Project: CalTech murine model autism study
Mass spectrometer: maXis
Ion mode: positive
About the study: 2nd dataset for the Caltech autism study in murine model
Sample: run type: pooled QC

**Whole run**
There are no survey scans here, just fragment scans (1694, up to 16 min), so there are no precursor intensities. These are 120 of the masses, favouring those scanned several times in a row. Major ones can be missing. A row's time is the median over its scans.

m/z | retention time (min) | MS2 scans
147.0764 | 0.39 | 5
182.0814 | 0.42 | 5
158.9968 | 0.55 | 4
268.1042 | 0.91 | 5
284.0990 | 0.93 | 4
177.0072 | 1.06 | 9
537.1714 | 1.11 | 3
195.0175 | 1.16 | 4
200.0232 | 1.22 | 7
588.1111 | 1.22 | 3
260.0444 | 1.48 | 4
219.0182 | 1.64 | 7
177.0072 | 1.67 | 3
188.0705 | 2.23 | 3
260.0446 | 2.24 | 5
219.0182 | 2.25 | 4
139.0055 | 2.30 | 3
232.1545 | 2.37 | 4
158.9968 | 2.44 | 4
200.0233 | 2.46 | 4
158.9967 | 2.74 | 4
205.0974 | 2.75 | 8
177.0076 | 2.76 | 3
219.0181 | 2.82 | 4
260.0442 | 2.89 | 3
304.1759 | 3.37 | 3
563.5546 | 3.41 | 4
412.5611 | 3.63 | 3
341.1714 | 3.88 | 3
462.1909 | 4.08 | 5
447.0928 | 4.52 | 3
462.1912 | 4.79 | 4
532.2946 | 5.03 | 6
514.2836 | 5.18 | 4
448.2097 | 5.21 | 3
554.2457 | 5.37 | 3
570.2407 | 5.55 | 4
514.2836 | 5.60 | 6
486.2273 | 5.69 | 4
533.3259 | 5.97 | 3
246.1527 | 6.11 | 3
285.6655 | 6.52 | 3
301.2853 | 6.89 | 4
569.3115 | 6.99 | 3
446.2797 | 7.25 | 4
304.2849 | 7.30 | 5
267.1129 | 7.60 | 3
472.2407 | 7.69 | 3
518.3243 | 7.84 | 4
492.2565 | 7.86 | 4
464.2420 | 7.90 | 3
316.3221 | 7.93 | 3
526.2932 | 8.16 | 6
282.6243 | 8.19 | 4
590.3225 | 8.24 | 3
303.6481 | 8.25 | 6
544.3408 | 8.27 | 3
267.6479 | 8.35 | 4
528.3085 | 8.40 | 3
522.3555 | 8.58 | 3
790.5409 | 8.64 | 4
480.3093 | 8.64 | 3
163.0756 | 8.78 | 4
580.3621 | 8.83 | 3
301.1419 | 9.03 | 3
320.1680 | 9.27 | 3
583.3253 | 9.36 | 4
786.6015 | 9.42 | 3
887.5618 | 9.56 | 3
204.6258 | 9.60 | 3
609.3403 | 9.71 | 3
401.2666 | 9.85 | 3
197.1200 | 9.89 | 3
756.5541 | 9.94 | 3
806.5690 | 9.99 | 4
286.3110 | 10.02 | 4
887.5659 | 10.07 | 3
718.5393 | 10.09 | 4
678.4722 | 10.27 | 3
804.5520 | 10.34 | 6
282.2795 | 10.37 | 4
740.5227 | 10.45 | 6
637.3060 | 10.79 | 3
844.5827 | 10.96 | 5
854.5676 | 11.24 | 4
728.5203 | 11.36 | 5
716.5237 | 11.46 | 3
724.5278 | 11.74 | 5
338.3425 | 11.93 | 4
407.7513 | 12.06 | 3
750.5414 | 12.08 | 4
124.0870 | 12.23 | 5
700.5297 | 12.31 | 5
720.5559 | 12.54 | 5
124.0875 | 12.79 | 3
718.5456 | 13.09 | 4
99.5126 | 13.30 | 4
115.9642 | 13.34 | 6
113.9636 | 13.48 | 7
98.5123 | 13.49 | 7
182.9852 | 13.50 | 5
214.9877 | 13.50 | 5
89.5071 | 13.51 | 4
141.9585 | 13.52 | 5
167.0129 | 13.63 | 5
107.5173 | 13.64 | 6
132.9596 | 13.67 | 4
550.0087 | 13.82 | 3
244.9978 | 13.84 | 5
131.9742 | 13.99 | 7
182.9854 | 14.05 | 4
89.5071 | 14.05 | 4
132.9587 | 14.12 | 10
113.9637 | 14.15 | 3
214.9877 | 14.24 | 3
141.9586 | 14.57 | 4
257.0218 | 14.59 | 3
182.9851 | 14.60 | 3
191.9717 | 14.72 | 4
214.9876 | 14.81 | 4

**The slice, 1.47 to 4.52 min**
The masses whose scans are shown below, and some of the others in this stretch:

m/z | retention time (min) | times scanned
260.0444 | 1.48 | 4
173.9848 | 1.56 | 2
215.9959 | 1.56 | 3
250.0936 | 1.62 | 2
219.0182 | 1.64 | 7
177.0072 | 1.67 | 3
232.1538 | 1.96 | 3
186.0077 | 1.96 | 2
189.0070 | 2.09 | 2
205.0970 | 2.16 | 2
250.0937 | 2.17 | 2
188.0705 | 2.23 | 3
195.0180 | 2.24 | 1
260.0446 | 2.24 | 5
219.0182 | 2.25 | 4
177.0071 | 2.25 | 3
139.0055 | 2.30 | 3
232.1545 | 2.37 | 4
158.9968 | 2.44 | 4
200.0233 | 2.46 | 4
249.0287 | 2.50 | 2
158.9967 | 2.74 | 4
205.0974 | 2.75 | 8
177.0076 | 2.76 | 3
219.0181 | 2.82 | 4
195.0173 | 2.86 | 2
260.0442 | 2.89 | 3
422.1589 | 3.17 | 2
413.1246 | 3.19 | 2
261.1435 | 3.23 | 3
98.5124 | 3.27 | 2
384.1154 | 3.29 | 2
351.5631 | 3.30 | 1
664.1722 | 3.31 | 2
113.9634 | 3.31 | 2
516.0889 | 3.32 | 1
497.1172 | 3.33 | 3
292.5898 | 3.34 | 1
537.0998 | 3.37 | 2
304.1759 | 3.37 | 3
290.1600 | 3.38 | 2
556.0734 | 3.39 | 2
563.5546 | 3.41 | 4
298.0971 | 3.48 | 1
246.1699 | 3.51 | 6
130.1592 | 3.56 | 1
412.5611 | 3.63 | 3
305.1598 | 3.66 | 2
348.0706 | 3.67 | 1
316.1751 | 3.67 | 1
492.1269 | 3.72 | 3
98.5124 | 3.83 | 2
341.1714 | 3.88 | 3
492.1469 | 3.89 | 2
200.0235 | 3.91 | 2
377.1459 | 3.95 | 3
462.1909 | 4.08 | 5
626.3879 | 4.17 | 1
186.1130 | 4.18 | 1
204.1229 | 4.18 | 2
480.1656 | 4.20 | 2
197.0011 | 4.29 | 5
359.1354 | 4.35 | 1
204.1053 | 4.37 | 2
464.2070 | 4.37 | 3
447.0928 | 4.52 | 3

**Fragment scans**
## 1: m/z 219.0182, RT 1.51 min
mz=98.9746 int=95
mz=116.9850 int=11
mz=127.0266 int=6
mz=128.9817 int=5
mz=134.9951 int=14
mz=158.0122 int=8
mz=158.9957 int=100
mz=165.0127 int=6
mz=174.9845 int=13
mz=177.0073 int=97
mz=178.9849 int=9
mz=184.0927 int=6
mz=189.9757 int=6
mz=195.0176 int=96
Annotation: Reads as metal adduct ion. (p = 0.79)

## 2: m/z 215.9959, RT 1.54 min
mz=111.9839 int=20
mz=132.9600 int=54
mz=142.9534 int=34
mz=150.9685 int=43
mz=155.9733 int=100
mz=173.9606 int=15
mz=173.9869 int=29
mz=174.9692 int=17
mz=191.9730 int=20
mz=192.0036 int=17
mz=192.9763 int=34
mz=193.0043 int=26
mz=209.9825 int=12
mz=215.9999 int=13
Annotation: Reads as inorganic or metal-containing ion. (p = 0.65)

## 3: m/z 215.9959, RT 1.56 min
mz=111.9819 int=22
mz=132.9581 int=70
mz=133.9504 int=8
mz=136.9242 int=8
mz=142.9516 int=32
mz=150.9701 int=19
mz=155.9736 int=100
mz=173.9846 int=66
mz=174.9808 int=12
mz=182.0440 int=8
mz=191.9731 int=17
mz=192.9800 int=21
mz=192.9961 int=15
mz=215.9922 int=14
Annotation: Reads as inorganic or metal-containing ion. (p = 0.80)

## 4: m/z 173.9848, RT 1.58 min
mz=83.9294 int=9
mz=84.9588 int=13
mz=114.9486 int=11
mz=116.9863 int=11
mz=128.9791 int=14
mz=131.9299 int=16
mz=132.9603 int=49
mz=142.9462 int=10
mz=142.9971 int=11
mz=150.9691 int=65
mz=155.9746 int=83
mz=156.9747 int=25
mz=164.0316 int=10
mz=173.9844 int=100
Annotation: Reads as inorganic or metal-containing ion. (p = 0.65)

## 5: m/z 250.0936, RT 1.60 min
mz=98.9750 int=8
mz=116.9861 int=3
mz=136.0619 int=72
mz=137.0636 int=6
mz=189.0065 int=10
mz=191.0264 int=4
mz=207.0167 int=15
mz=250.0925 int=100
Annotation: Likely formula C10H11N5O3 ([M+H]+, ion C10H12N5O3+). A better scan would help confirm this. (p = 0.87).
Ranked candidates for C10H11N5O3 [M+H]+: Nc1ncnc2c1ncn2C1OC(CO)C2OC21 (4%); Nc1ncnc2c1ncn2C1OC(CO)C1C=O (3%); 2-(6-aminopurin-9-yl)-5-methylideneoxolane-3,4-diol, C=C1OC(n2cnc3c(N)ncnc32)C(O)C1O (3%); none of these (90%)
Peaks: 136.0619 = C5H6N5+; 250.0925 = C10H12N5O3+ precursor

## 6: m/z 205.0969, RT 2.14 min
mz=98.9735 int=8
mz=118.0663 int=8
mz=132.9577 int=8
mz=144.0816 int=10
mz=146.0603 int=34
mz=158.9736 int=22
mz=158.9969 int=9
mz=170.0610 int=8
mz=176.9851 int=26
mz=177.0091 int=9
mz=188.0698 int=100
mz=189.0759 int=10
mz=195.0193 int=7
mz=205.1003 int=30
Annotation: Likely Tryptophan, NC(Cc1c[nH]c2ccccc12)C(=O)O (C11H12N2O2, [M+H]+). (p = 0.81).
Ranked candidates for C11H12N2O2 [M+H]+: Tryptophan, NC(Cc1c[nH]c2ccccc12)C(=O)O (81%); none of these (19%)
Peaks: 144.0816 = C10H10N+; 146.0603 = C9H8NO+; 188.0698 = C11H10NO2+

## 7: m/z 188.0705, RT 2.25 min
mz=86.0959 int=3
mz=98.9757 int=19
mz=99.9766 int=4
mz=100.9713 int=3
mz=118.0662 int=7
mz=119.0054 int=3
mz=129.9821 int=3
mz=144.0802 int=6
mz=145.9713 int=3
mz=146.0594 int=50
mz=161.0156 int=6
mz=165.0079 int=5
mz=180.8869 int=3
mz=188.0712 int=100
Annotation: Appears at about the same time as scan 6, and the two masses fit one molecule, C11H12N2O2, as [M+H]+ there and [M+H-NH3]+ here. The ion is then C11H10NO2+.
Peaks: 144.0802 = C10H10N+; 146.0594 = C9H8NO+; 188.0712 = C11H10NO2+ precursor

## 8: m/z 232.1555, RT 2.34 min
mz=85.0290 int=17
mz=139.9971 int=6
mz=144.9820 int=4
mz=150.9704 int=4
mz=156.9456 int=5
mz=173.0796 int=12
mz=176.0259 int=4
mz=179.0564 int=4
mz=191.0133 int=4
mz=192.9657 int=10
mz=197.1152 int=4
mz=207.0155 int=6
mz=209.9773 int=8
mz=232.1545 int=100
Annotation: Level 3: CAR 4:0 | C11H21NO4 | [M+H]+. Branching and the place of the chain on the backbone are not determined.
Peaks: 85.0290 = C4H5O2+; 232.1545 = C11H22NO4+ precursor

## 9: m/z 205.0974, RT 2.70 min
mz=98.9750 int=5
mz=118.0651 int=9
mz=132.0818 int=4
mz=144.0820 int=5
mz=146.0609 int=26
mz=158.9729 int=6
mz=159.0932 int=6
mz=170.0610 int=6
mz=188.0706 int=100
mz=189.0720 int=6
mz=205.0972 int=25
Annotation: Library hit: Tryptophan; C11H12N2O2; [M+H]+; NC(Cc1c[nH]c2ccccc12)C(=O)O. Could also be O=C(O)CNCc1c[nH]c2ccccc12.
Peaks: 118.0651 = C8H8N+; 146.0609 = C9H8NO+; 188.0706 = C11H10NO2+; 205.0972 = C11H13N2O2+ precursor

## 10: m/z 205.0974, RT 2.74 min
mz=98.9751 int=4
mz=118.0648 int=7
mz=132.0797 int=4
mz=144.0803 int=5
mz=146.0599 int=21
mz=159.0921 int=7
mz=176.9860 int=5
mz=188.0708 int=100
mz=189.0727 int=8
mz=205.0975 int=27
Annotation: Tryptophan, C11H12N2O2, [M+H]+, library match (level 2). SMILES NC(Cc1c[nH]c2ccccc12)C(=O)O Could also be O=C(O)CNCc1c[nH]c2ccccc12.
Peaks: 118.0648 = C8H8N+; 132.0797 = C9H10N+; 144.0803 = C10H10N+; 146.0599 = C9H8NO+; 159.0921 = C10H11N2+; 188.0708 = C11H10NO2+; 205.0975 = C11H13N2O2+ precursor

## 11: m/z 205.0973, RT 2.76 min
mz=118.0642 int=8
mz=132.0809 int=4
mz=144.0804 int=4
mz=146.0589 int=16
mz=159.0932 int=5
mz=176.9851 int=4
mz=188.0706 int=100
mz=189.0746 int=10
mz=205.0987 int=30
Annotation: Level 2: Tryptophan | C11H12N2O2 | [M+H]+ | C(c1c[nH]c2ccccc12)C(N)C(=O)O Ambiguous: O=C(O)CNCc1c[nH]c2ccccc12 fits too.
Peaks: 118.0642 = C8H8N+; 132.0809 = C9H10N+; 144.0804 = C10H10N+; 146.0589 = C9H8NO+; 188.0706 = C11H10NO2+; 205.0987 = C11H13N2O2+ precursor

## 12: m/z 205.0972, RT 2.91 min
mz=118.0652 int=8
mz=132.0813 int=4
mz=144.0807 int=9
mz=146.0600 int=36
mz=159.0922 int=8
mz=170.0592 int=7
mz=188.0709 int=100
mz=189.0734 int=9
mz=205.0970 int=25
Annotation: Level 2: Tryptophan | C11H12N2O2 | [M+H]+ | NC(Cc1c[nH]c2ccccc12)C(=O)O Alternative with the same formula: O=C(O)CNCc1c[nH]c2ccccc12.
Peaks: 118.0652 = C8H8N+; 132.0813 = C9H10N+; 144.0807 = C10H10N+; 146.0600 = C9H8NO+; 159.0922 = C10H11N2+; 170.0592 = C11H8NO+; 188.0709 = C11H10NO2+; 205.0970 = C11H13N2O2+ precursor

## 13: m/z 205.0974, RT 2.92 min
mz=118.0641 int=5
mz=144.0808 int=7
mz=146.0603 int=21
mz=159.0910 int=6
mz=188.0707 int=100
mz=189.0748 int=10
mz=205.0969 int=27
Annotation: Tryptophan, C11H12N2O2, [M+H]+, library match (level 2). SMILES NC(Cc1c[nH]c2ccccc12)C(=O)O The spectrum does not separate it from O=C(O)CNCc1c[nH]c2ccccc12.
Peaks: 118.0641 = C8H8N+; 144.0808 = C10H10N+; 146.0603 = C9H8NO+; 159.0910 = C10H11N2+; 188.0707 = C11H10NO2+; 205.0969 = C11H13N2O2+ precursor

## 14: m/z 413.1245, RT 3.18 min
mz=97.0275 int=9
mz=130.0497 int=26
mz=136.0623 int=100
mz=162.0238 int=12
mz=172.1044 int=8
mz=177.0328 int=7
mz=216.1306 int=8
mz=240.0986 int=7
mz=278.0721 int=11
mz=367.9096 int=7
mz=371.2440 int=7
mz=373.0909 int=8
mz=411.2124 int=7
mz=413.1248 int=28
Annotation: Ion formula probably C15H21N6O6S+. (p = 0.57).
Peaks: 97.0275 = C5H5O2+; 130.0497 = C5H8NO3+; 136.0623 = C5H6N5+; 162.0238 = C8H6N2S+•; 240.0986 = C10H14N3O4+; 278.0721 = C13H14N2O3S+•; 373.0909 = C12H17N6O6S+; 413.1248 = C15H21N6O6S+ precursor

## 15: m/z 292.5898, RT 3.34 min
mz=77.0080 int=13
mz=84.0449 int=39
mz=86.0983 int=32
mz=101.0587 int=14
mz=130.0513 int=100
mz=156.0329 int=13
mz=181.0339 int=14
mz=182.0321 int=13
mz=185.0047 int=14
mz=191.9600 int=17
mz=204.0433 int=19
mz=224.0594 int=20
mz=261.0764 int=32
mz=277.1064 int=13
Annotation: Unassigned.

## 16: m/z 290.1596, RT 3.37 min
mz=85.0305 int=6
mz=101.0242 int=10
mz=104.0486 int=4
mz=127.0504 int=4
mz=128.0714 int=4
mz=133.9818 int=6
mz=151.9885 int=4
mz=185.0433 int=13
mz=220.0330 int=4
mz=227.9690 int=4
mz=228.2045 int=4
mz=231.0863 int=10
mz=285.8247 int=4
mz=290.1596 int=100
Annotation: Ion formula probably C13H24NO6+. A better scan would help confirm this.

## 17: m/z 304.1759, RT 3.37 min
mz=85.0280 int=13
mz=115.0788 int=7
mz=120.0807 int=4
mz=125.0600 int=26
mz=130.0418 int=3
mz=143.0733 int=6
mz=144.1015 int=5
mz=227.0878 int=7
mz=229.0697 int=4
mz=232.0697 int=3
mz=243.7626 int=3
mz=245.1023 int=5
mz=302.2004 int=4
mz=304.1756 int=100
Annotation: Level 3: CAR 7:1;O2 | C14H25NO6 | [M+H]+.
Peaks: 85.0280 = C4H5O2+; 120.0807 = C8H10N+; 125.0600 = C7H9O2+; 130.0418 = C9H6O+•; 143.0733 = C10H9N+•; 144.1015 = C7H14NO2+; 245.1023 = C11H17O6+; 304.1756 = C14H26NO6+ precursor

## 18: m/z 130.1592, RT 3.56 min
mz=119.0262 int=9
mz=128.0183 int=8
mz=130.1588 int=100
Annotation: Ion formula probably C8H20N+. A better scan would help confirm this.

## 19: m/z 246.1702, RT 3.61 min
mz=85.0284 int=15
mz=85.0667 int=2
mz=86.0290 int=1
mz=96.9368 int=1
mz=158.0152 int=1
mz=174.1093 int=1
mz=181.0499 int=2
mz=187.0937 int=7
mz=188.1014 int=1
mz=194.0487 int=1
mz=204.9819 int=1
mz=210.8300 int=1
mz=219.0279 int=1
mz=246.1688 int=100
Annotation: Ion formula C12H24NO4+; adduct and structure open. (p = 0.99).
Peaks: 85.0284 = C4H5O2+; 246.1688 = C12H24NO4+ precursor

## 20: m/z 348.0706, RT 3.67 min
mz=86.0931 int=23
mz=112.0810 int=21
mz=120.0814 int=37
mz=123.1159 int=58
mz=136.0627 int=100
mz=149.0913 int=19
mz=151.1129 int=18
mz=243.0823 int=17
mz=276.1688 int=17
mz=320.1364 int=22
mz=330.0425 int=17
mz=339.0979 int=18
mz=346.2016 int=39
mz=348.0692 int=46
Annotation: Ion formula probably C10H15N5O7P+.

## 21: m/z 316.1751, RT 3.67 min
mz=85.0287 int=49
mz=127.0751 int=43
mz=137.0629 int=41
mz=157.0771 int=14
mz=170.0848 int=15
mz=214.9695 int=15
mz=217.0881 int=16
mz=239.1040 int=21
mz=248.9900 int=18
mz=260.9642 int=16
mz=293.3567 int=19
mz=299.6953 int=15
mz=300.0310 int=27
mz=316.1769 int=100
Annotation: Ion formula probably C15H26NO6+. The call may need more than this one scan. Some main peaks are unassigned, so the spectrum may be mixed.

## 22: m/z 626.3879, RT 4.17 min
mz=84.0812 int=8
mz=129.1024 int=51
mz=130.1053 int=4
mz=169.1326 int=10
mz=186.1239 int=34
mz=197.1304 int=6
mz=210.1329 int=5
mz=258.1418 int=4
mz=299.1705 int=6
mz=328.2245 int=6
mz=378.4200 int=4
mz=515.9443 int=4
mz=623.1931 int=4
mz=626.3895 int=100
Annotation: No annotation.

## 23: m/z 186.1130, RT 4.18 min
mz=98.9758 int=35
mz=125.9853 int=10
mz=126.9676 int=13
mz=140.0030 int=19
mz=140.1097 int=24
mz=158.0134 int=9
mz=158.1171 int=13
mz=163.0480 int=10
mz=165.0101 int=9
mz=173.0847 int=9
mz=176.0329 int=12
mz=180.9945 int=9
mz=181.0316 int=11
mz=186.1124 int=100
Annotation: Ion formula probably C9H16NO3+.

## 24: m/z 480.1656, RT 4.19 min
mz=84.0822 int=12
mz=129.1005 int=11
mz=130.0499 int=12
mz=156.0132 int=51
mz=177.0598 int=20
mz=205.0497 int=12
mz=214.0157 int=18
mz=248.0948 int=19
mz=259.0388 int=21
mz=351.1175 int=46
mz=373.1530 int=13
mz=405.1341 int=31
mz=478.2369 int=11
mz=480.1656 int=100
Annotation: Neutral losses: C2H5NO2 to 405.1341.

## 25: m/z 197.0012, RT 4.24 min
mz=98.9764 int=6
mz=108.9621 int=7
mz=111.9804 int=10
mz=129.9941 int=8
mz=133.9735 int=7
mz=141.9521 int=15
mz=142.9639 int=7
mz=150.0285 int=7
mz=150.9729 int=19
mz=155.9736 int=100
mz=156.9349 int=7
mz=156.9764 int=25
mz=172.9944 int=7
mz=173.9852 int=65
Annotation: Reads as inorganic or metal-containing ion. (p = 0.80)

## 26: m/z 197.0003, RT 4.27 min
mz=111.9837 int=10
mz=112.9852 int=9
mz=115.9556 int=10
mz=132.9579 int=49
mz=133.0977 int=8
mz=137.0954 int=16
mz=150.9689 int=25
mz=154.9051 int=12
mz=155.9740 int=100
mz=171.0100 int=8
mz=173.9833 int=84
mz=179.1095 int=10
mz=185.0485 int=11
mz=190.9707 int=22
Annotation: Reads as inorganic or metal-containing ion. (p = 0.80)

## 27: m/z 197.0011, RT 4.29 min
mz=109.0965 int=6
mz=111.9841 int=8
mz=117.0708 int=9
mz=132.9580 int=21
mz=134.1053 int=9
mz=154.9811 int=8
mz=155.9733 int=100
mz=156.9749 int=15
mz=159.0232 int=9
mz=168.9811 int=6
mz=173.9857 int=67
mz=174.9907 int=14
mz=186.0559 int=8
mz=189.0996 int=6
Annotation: Reads as inorganic or metal-containing ion. (p = 0.80)

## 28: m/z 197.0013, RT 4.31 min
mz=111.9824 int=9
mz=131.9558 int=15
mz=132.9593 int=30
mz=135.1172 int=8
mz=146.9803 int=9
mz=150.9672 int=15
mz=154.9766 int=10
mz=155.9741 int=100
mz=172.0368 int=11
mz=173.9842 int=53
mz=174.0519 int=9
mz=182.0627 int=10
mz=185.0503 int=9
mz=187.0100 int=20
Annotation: Reads as inorganic or metal-containing ion. (p = 0.65)

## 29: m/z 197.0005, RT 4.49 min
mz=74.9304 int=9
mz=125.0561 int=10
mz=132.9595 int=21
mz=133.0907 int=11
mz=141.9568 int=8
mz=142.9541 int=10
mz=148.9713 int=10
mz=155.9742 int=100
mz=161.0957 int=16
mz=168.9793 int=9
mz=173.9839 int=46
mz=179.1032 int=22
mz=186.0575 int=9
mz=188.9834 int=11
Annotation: Reads as inorganic or metal-containing ion. (p = 0.80)

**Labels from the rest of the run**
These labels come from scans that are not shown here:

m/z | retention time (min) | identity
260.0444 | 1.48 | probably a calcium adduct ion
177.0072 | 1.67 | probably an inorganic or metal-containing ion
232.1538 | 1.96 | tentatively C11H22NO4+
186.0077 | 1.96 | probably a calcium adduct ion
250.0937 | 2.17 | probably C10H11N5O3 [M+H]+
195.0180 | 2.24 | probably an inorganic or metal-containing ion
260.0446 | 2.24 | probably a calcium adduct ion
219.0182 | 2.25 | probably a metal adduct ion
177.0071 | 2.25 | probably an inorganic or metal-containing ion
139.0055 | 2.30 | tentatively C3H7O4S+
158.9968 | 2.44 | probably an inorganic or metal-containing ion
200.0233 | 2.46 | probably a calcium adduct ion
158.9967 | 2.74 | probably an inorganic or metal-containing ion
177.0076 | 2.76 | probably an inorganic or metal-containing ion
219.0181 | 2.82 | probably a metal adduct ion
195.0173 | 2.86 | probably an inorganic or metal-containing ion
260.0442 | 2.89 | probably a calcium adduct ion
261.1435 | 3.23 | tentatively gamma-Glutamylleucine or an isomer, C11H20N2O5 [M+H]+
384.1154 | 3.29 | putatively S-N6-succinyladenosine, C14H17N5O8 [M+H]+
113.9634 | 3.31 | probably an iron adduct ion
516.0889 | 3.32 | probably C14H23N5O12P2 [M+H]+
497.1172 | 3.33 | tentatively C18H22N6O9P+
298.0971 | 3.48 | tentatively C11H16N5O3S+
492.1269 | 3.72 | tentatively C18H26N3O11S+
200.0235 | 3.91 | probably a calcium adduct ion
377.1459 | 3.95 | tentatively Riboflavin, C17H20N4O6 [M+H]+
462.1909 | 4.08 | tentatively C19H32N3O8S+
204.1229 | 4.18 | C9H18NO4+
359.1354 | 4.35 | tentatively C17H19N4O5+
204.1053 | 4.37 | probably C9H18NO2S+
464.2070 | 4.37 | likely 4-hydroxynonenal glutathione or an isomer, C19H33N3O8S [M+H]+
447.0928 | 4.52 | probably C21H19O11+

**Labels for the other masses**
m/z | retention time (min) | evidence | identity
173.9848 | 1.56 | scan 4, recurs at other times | probably an inorganic or metal-containing ion (perhaps background, or a peak's tail)
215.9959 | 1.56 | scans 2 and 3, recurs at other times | probably an inorganic or metal-containing ion (perhaps background, or a peak's tail)
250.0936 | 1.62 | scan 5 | probably C10H11N5O3 [M+H]+
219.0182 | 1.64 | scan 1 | probably a metal adduct ion
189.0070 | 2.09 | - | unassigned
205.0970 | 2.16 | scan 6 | likely Tryptophan, C11H12N2O2 [M+H]+
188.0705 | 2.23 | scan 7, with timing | probably [M+H-NH3]+ of the molecule that gives 205.0970 (likely Tryptophan)
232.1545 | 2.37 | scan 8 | CAR 4:0, C11H21NO4 [M+H]+
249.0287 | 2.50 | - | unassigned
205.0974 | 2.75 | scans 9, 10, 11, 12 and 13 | putatively Tryptophan or an isomer, C11H12N2O2 [M+H]+
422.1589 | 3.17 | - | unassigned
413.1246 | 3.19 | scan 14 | tentatively C15H21N6O6S+
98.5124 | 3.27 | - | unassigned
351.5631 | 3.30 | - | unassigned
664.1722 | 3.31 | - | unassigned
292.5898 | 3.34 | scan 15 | unassigned
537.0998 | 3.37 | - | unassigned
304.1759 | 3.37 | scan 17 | CAR 7:1;O2, C14H25NO6 [M+H]+
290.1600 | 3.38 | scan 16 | tentatively C13H24NO6+
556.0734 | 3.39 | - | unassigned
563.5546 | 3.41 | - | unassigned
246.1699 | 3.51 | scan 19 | C12H24NO4+
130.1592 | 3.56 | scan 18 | tentatively C8H20N+
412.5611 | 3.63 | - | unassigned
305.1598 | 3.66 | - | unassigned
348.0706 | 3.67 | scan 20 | tentatively C10H15N5O7P+
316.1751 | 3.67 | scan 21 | tentatively C15H26NO6+ (the spectrum may be mixed)
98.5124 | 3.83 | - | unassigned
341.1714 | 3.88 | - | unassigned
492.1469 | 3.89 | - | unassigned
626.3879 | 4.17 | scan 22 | unassigned
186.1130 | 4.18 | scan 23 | tentatively C9H16NO3+
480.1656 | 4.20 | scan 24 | unassigned
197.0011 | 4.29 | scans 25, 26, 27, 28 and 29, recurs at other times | probably an inorganic or metal-containing ion (perhaps background, or a peak's tail)

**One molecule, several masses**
- At 2.16 min, 2 masses probably come from one molecule, likely Tryptophan (C11H12N2O2): 205.0970 [M+H]+ and 188.0705 [M+H-NH3]+.